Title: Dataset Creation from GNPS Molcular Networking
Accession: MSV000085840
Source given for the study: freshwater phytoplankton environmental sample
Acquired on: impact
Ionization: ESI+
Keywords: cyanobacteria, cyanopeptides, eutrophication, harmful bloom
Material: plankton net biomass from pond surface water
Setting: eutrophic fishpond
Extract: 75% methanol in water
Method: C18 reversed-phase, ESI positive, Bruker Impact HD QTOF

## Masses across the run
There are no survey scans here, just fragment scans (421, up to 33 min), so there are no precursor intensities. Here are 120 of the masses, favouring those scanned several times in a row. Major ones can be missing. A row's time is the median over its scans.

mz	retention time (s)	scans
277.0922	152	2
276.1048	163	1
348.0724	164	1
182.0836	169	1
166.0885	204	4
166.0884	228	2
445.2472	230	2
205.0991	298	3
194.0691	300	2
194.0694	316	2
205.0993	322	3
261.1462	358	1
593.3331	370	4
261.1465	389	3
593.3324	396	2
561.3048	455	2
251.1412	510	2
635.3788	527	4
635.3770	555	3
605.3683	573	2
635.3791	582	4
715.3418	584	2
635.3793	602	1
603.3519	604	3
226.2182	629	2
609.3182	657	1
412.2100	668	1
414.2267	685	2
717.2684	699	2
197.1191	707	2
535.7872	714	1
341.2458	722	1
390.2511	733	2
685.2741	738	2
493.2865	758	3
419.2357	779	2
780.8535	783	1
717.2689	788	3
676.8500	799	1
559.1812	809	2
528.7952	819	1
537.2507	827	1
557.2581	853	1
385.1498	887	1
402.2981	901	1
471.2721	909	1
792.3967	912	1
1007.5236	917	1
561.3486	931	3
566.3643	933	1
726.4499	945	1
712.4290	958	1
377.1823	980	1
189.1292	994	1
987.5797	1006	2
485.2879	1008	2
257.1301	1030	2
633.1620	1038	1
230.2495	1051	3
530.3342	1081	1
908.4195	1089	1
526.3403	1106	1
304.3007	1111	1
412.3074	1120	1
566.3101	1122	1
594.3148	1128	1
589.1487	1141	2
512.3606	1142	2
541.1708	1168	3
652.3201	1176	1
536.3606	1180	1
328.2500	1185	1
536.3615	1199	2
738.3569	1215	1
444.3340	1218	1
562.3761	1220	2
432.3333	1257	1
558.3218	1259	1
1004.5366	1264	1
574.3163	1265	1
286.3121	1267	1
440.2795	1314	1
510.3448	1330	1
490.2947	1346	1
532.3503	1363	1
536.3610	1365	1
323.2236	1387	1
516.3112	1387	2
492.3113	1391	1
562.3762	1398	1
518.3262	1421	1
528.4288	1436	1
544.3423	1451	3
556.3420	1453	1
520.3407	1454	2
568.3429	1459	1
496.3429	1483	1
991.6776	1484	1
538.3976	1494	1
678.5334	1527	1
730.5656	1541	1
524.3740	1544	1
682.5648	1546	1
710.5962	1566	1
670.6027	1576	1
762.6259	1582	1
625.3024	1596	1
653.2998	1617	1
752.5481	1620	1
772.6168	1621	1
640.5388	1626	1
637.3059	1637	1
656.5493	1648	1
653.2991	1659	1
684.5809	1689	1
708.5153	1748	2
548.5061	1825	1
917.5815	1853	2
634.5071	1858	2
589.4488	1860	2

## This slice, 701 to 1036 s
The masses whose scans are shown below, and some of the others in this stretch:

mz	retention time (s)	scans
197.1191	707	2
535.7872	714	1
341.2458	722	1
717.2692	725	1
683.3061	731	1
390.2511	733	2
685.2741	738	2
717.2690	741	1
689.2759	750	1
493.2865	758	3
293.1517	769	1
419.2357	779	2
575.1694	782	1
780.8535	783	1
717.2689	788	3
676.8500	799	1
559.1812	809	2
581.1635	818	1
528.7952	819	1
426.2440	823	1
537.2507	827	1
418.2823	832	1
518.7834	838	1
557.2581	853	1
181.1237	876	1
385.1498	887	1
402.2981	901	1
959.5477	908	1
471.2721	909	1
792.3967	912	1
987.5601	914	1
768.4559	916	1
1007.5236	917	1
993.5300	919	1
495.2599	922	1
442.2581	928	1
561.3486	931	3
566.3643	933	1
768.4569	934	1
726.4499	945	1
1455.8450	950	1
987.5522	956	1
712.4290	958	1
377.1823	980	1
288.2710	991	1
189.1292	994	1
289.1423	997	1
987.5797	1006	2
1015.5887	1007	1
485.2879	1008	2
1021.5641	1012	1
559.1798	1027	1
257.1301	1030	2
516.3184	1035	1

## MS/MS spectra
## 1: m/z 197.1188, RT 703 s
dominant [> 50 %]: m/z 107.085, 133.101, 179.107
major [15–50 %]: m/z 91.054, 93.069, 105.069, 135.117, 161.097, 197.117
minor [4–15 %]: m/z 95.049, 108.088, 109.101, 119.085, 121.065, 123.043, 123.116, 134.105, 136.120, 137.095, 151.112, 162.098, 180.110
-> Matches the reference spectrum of Loliolide. Formula C11H16O3, ion [M+H]+, structure CC1(C)CC(O)CC2(C)OC(=O)C=C12.
Fragment ions: 91.054 C7H7+; 93.069 C7H9+; 95.049 C6H7O+; 105.069 C8H9+ (loss of C3H8O3); 107.085 C8H11+ (loss of C3H6O3); 109.101 C8H13+ (loss of C3H4O3); 119.085 C9H11+ (loss of C2H6O3); 121.065 C8H9O+ (loss of C3H8O2); 123.043 C7H7O2+ (loss of C4H10O); 123.116 C9H15+ (loss of C2H2O3); 133.101 C10H13+ (loss of CH2O2 + H2O); 135.117 C10H15+ (loss of CH2O3); 151.112 C10H15O+ (loss of CH2O2); 161.097 C11H13O+ (loss of 2 H2O); 179.107 C11H15O2+ (loss of H2O); 197.117 precursor

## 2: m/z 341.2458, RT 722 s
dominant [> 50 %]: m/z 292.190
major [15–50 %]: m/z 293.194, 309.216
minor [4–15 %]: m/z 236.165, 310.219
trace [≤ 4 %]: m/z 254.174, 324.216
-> Best ion formula, uncertain: C18H33N2O4+.
Fragment ions: 236.165 C14H22NO2+; 292.190 C17H26NO3+; 309.216 C17H29N2O3+ (loss of CH4O)

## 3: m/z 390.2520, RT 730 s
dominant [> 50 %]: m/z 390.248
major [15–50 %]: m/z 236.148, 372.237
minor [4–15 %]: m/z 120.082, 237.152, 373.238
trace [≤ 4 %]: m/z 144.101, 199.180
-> Ranked ion formulas (unconfirmed): C19H36NO7+ 0.08.

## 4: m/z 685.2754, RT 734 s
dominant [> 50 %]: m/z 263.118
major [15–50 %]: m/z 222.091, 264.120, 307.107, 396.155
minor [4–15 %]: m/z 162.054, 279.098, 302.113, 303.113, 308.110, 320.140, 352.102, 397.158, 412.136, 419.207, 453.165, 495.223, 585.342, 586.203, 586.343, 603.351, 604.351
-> Formula C36H39F3N2O8 ([M+H]+), rings plus double bonds: 17. No structure assigned.
Fragment ions: 162.054 C9H8NO2+; 396.155 C27H20F2N+

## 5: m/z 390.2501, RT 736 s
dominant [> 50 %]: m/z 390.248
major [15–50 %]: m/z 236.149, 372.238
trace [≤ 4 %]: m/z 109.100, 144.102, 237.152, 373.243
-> Formula only (level 4): C19H35NO7, [M+H]+.
Fragment ions: 109.100 C8H13+; 144.102 C7H14NO2+; 236.149 C10H22NO5+; 372.238 C19H34NO6+ (loss of H2O); 390.248 precursor

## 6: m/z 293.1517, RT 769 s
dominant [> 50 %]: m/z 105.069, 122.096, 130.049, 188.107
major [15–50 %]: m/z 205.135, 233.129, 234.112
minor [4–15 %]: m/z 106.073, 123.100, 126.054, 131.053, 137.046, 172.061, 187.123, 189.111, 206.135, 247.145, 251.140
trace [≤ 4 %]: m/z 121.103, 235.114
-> Tentatively 2-acetamido-5-oxo-5-(2-phenylethylamino)pentanoic acid, CC(=O)NC(CCC(=O)NCCc1ccccc1)C(=O)O (C15H20N2O4, [M+H]+). Likely class: Carboxylic acids and derivatives.
Ranked candidates for C15H20N2O4 [M+H]+: 2-acetamido-5-oxo-5-(2-phenylethylamino)pentanoic acid, CC(=O)NC(CCC(=O)NCCc1ccccc1)C(=O)O 70%; none of these 30%
Fragment ions: 105.069 C8H9+; 122.096 C8H12N+; 126.054 C6H8NO2+; 130.049 C5H8NO3+; 172.061 C7H10NO4+; 187.123 C12H15N2+; 188.107 C12H14NO+; 205.135 C12H17N2O+ (loss of C3H4O3); 233.129 C13H17N2O2+ (loss of C2H4O2); 234.112 C13H16NO3+ (loss of C2H5NO); 247.145 C14H19N2O2+ (loss of CH2O2); 251.140 C13H19N2O3+ (loss of C2H2O)

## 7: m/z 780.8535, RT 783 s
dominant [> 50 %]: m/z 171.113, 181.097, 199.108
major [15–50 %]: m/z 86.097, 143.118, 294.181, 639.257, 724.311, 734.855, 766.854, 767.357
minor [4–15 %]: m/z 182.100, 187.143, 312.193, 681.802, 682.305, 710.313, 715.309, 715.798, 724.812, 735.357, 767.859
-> By mass alone: 143.118 C7H15N2O+, 86.097 C5H12N+.

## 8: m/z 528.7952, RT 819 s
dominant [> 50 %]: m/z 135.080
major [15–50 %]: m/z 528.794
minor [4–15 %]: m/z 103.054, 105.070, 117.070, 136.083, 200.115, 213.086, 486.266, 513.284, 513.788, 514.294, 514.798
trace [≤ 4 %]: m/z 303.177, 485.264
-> By mass alone: 105.070 C8H9+, 103.054 C8H7+.

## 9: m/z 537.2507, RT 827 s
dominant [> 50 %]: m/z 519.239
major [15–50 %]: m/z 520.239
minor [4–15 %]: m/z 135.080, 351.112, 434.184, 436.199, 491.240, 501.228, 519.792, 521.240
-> Precursor loses H2O to 519.239. Ranked ion formulas (unconfirmed): C23H41N2O10S+ 0.37.

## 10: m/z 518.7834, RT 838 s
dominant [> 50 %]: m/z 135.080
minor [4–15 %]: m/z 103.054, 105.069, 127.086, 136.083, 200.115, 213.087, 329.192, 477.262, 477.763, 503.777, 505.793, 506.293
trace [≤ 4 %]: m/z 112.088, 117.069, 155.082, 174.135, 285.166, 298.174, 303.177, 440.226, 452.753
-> By mass alone: 105.069 C8H9+, 103.054 C8H7+.

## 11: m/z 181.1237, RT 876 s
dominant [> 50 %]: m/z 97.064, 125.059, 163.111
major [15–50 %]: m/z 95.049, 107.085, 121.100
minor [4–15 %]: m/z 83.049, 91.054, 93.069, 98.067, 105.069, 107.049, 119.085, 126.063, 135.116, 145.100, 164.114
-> Composition C11H17O2+; not identified further.
Fragment ions: 83.049 C5H7O+ (loss of C6H10O); 91.054 C7H7+ (loss of C4H10O2); 95.049 C6H7O+ (loss of C5H10O); 97.064 C6H9O+ (loss of C5H8O); 107.049 C7H7O+ (loss of C4H10O); 107.085 C8H11+ (loss of C3H6O2); 119.085 C9H11+ (loss of C2H6O2); 125.059 C7H9O2+ (loss of C4H8); 135.116 C10H15+ (loss of CH2O2); 145.100 C11H13+ (loss of 2 H2O); 163.111 C11H15O+ (loss of H2O)

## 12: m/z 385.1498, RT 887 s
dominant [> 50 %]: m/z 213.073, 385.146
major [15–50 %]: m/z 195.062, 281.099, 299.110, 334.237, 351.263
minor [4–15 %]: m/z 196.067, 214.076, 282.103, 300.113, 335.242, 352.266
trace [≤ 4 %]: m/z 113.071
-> Likely CC(O)CC(=O)OC(C)CC(=O)OC(C)CC(=O)OC(C)CC(=O)O (C16H26O9, [M+Na]+).
Ranked candidates for C16H26O9 [M+Na]+: CC(O)CC(=O)OC(C)CC(=O)OC(C)CC(=O)OC(C)CC(=O)O 76%; none of these 24%
Fragment ions: 195.062 C8H12NaO4+; 213.073 C8H14NaO5+; 281.099 C12H18NaO6+; 299.110 C12H20NaO7+ (loss of C4H6O2); 385.146 precursor

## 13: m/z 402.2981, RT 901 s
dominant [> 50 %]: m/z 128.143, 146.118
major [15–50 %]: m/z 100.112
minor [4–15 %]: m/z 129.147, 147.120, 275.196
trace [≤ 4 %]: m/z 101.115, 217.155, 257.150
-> By mass alone: 128.143 C8H18N+, 100.112 C6H14N+. Ranked ion formulas (unconfirmed): C20H40N3O5+ 0.34.

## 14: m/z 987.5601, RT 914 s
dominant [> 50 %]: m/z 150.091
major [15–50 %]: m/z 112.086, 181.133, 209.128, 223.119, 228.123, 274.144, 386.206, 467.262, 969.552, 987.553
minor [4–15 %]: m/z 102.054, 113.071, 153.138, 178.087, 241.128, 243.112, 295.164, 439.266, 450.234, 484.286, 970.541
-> By mass alone: 153.138 C9H17N2+, 113.071 C5H9N2O+, 112.086 C5H10N3+, 102.054 C4H8NO2+.

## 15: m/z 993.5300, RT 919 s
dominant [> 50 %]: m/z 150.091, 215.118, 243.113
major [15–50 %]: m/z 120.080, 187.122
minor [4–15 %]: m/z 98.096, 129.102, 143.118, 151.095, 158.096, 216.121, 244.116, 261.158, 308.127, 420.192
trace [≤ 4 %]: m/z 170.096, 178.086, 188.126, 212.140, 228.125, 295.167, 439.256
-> By mass alone: 158.096 C11H12N+, 120.080 C8H10N+, 98.096 C6H12N+.

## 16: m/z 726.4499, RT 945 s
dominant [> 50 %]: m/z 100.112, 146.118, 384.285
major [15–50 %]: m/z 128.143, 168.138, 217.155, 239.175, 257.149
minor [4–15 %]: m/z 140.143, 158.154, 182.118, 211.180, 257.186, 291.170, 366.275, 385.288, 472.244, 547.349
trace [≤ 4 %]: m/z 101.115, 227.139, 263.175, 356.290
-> By mass alone: 168.138 C10H18NO+, 128.143 C8H18N+, 100.112 C6H14N+.

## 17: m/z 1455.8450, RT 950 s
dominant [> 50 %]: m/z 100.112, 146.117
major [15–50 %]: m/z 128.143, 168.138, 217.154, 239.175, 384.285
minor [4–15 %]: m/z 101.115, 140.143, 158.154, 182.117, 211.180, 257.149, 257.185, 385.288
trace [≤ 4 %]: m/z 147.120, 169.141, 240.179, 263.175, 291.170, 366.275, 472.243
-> By mass alone: 140.143 C9H18N+, 128.143 C8H18N+, 100.112 C6H14N+.

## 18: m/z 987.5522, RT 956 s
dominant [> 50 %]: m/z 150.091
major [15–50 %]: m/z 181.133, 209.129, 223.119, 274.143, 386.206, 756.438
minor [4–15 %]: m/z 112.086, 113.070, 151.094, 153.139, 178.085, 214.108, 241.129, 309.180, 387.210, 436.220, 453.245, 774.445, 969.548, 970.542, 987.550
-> By mass alone: 153.139 C9H17N2+, 112.086 C5H10N3+.

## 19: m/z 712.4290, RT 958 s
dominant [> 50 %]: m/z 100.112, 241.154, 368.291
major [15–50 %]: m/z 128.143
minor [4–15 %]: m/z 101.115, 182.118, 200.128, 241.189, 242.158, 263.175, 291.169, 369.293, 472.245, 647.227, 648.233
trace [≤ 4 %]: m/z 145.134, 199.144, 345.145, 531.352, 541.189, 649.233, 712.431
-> By mass alone: 128.143 C8H18N+, 100.112 C6H14N+.

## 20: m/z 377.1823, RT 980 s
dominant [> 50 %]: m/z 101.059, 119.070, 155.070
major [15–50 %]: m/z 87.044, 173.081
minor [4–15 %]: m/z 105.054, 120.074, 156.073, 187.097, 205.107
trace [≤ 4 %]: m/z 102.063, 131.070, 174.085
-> Composition C17H29O9+; not identified further. Likely class: Carboxylic acids and derivatives.
Fragment ions: 87.044 C4H7O2+; 101.059 C5H9O2+; 105.054 C4H9O3+; 119.070 C5H11O3+; 155.070 C8H11O3+; 173.081 C8H13O4+; 187.097 C9H15O4+; 205.107 C9H17O5+

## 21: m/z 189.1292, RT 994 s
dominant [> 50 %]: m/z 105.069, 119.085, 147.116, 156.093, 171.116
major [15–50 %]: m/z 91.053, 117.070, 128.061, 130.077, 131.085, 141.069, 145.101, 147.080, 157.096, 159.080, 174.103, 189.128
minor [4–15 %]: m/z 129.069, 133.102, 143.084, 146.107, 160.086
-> Composition C13H17O+; not identified further.
Fragment ions: 91.053 C7H7+ (loss of C6H10O); 105.069 C8H9+ (loss of C5H8O); 117.070 C9H9+ (loss of C4H8O); 119.085 C9H11+ (loss of C4H6O); 128.061 C10H8+•; 130.077 C10H10+•; 131.085 C10H11+ (loss of C3H6O); 133.102 C10H13+ (loss of C3H4O); 141.069 C11H9+; 145.101 C11H13+ (loss of C2H4O); 147.080 C10H11O+ (loss of C3H6); 147.116 C11H15+ (loss of C2H2O); 156.093 C12H12+•; 159.080 C11H11O+ (loss of C2H6); 171.116 C13H15+ (loss of H2O); 174.103 C12H14O+•; 189.128 precursor

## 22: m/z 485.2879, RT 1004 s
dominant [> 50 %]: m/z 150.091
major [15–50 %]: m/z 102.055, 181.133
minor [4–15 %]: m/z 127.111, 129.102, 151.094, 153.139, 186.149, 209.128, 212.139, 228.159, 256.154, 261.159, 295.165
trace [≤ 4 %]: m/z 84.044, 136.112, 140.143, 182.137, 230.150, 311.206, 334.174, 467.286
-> By mass alone: 153.139 C9H17N2+, 102.055 C4H8NO2+.

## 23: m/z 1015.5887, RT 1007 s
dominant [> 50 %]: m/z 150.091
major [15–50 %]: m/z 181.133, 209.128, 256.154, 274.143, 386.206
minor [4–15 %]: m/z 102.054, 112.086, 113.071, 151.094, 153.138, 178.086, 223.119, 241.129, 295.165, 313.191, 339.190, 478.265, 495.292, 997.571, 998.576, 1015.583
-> Likely formula C49H78N10O13 ([M+H]+, ion C49H79N10O13+). Likely class: Peptidomimetics.
Ranked candidates: Cyanopeptolin 1014, CCCCCCCC(=O)NC(CCC(=O)O)C(=O)NC1C(=O)NC(CCCNC(=N)N)C(=O)NC2CCC(O)N(C2=O)C(CC(C)C)C(=O)N(C)C(Cc2ccc(O)cc2)C(=O)NC(C(C)C)C(=O)OC1C as [M+H]+ 32%; Cyanopeptolin 997 A, CC(=O)N1CCCC1C(=O)NC(CCC(N)=O)C(=O)NC1C(=O)NC(CC(C)C)C(=O)NC2CCC(O)N(C2=O)C(CC(C)C)C(=O)N(C)C(Cc2ccc(O)cc2)C(=O)NC(CC(C)C)C(=O)OC1C as [M+NH4]+ 4%; none of these 64%
Fragment ions: 102.054 C4H8NO2+; 112.086 C5H10N3+; 113.071 C5H9N2O+; 150.091 C9H12NO+; 153.138 C9H17N2+; 178.086 C10H12NO2+; 181.133 C10H17N2O+; 209.128 C11H17N2O2+; 223.119 C10H15N4O2+; 256.154 C13H22NO4+; 274.143 C16H20NO3+; 295.165 C15H23N2O4+; 313.191 C19H25N2O2+; 997.571 C49H77N10O12+ (loss of H2O); 1015.583 precursor

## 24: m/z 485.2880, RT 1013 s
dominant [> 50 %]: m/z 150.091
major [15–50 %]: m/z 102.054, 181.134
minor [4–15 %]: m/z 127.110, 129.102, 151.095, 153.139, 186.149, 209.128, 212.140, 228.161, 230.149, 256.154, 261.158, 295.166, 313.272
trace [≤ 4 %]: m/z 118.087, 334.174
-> By mass alone: 153.139 C9H17N2+, 102.054 C4H8NO2+.

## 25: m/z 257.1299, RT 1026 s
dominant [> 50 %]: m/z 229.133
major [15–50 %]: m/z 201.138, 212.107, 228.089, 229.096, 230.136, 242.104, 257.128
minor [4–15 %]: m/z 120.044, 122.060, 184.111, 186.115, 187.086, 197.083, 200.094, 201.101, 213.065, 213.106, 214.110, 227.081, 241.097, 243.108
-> Composition C15H17N2O2+; not identified further.
Fragment ions: 120.044 C7H6NO+; 122.060 C7H8NO+; 184.111 C13H14N+ (loss of C2H3NO2); 187.086 C11H11N2O+ (loss of C4H6O); 200.094 C12H12N2O+•; 201.101 C12H13N2O+ (loss of C3H4O); 201.138 C13H17N2+ (loss of C2O2); 212.107 C14H14NO+ (loss of CH3NO); 213.065 C12H9N2O2+ (loss of C3H8); 214.110 C13H14N2O+•; 227.081 C13H11N2O2+ (loss of C2H6); 228.089 C13H12N2O2+•; 229.096 C13H13N2O2+ (loss of C2H4); 229.133 C14H17N2O+ (loss of CO); 241.097 C14H13N2O2+ (loss of CH4); 242.104 C14H14N2O2+•; 257.128 precursor

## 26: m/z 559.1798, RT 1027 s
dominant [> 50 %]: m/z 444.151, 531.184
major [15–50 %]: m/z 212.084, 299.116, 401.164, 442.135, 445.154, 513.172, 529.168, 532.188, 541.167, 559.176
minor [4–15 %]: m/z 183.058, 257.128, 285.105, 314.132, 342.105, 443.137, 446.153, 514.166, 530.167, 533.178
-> Likely formula C25H30N6O5S2 ([M+H]+, ion C25H31N6O5S2+).
Fragment ions: 183.058 C8H11N2OS+; 212.084 C9H14N3OS+; 299.116 C12H19N4O3S+; 513.172 C24H29N6O3S2+ (loss of CH2O2); 529.168 C24H29N6O4S2+ (loss of CH2O); 531.184 C24H31N6O4S2+ (loss of CO); 533.178 C24H31N5O5S2+•; 541.167 C25H29N6O4S2+ (loss of H2O); 559.176 precursor

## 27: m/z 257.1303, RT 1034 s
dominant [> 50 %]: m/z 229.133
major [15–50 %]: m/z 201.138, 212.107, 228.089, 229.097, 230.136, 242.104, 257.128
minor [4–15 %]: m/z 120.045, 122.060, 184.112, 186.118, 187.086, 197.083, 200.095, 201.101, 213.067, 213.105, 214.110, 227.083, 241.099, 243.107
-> Composition C15H17N2O2+; not identified further.
Fragment ions: 120.045 C7H6NO+; 122.060 C7H8NO+; 184.112 C13H14N+ (loss of C2H3NO2); 187.086 C11H11N2O+ (loss of C4H6O); 200.095 C12H12N2O+•; 201.101 C12H13N2O+ (loss of C3H4O); 201.138 C13H17N2+ (loss of C2O2); 212.107 C14H14NO+ (loss of CH3NO); 213.067 C12H9N2O2+ (loss of C3H8); 214.110 C13H14N2O+•; 228.089 C13H12N2O2+•; 229.097 C13H13N2O2+ (loss of C2H4); 229.133 C14H17N2O+ (loss of CO); 242.104 C14H14N2O2+•; 257.128 precursor

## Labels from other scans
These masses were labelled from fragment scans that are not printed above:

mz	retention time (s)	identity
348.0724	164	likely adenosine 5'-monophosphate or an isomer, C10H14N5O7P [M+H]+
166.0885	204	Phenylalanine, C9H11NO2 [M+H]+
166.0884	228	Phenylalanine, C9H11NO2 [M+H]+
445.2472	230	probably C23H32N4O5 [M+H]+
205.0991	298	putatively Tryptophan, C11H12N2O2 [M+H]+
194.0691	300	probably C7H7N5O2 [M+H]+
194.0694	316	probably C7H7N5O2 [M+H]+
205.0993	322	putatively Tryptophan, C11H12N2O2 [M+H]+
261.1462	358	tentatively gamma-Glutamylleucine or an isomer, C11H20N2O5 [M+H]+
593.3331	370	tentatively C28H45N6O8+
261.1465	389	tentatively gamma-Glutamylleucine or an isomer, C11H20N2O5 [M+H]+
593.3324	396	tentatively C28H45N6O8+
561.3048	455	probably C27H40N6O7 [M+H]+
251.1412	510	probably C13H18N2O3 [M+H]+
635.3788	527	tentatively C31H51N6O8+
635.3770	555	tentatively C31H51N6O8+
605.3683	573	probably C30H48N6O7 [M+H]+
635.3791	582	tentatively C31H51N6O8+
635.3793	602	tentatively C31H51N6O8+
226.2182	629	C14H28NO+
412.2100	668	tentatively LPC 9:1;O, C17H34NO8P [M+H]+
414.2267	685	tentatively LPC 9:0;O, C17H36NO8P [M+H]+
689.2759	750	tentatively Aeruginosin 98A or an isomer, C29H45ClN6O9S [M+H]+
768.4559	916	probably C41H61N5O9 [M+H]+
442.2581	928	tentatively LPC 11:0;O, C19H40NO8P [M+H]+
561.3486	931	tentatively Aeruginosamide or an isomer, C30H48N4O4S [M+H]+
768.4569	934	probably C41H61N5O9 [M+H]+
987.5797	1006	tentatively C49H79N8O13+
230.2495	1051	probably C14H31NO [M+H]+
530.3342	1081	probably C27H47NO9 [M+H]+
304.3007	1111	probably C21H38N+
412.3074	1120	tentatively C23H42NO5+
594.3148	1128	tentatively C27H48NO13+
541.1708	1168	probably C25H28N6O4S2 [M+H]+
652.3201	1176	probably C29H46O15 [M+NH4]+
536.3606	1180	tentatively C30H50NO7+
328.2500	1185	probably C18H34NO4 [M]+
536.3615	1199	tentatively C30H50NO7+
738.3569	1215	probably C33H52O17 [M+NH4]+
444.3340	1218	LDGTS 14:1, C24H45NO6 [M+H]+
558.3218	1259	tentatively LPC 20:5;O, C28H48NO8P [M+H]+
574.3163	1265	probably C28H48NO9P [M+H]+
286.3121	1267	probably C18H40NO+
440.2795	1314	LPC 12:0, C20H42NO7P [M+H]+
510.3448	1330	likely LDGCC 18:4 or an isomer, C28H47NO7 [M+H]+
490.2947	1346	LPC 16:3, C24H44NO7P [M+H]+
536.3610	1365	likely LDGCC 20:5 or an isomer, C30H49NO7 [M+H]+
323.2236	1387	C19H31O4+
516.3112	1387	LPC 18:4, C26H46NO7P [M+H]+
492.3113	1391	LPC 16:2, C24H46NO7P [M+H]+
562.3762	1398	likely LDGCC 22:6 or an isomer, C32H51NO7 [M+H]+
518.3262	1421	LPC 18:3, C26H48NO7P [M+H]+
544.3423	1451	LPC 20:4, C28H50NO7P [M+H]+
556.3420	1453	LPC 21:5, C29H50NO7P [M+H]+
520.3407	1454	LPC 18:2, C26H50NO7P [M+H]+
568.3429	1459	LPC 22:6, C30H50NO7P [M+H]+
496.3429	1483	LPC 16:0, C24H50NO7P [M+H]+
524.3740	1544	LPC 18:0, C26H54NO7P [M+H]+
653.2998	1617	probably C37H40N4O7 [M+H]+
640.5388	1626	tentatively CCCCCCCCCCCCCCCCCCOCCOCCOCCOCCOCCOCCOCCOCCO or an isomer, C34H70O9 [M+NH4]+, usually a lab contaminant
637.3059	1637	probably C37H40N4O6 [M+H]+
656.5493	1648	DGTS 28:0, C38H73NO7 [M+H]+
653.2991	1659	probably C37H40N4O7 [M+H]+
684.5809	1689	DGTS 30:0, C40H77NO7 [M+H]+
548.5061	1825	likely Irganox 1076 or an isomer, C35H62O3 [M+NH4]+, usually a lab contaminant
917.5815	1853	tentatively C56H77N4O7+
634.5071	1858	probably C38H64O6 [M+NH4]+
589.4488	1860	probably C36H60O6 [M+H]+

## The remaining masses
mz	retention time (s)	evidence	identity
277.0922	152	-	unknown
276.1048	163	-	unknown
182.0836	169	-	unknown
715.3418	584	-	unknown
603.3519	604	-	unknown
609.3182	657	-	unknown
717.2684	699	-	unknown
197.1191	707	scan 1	putatively Loliolide, C11H16O3 [M+H]+
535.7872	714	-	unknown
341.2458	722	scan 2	tentatively C18H33N2O4+
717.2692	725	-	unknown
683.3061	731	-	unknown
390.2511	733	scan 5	probably C19H35NO7 [M+H]+
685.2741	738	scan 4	probably C36H39F3N2O8 [M+H]+
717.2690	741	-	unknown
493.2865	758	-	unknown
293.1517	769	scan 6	tentatively 2-acetamido-5-oxo-5-(2-phenylethylamino)pentanoic acid, C15H20N2O4 [M+H]+
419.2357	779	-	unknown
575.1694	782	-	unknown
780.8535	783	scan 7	unknown
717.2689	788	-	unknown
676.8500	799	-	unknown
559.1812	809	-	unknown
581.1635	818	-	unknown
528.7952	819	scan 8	unknown
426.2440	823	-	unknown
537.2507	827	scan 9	unknown
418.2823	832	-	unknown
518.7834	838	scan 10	unknown
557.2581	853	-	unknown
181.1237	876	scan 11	C11H17O2+
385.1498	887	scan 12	likely CC(O)CC(=O)OC(C)CC(=O)OC(C)CC(=O)OC(C)CC(=O)O, C16H26O9 [M+Na]+
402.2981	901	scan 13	unknown
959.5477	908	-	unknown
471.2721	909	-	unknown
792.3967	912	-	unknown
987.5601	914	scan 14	unknown
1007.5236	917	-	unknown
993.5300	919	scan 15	unknown
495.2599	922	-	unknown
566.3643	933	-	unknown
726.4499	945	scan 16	unknown
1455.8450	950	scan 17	unknown
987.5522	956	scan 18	unknown
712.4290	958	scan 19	unknown
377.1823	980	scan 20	C17H29O9+
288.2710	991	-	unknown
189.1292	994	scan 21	C13H17O+
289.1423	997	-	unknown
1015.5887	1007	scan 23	probably C49H78N10O13 [M+H]+
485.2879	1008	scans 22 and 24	unknown
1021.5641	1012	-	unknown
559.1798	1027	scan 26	probably C25H30N6O5S2 [M+H]+
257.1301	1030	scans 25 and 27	C15H17N2O2+
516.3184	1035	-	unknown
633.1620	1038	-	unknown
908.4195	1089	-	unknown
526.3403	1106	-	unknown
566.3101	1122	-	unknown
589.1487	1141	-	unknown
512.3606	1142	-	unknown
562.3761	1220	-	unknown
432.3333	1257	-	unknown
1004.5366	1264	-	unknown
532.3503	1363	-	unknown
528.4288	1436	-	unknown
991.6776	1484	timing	probably [2M+H]+ of the molecule that gives 496.3429 (LPC 16:0)
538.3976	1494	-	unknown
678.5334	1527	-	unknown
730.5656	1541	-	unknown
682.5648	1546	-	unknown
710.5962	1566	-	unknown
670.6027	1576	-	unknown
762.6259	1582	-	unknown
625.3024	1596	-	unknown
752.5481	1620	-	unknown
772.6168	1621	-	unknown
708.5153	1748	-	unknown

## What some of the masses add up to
- At 1483 s, 2 masses probably come from one molecule, LPC 16:0 (C24H50NO7P): 496.3429 [M+H]+ and 991.6776 [2M+H]+.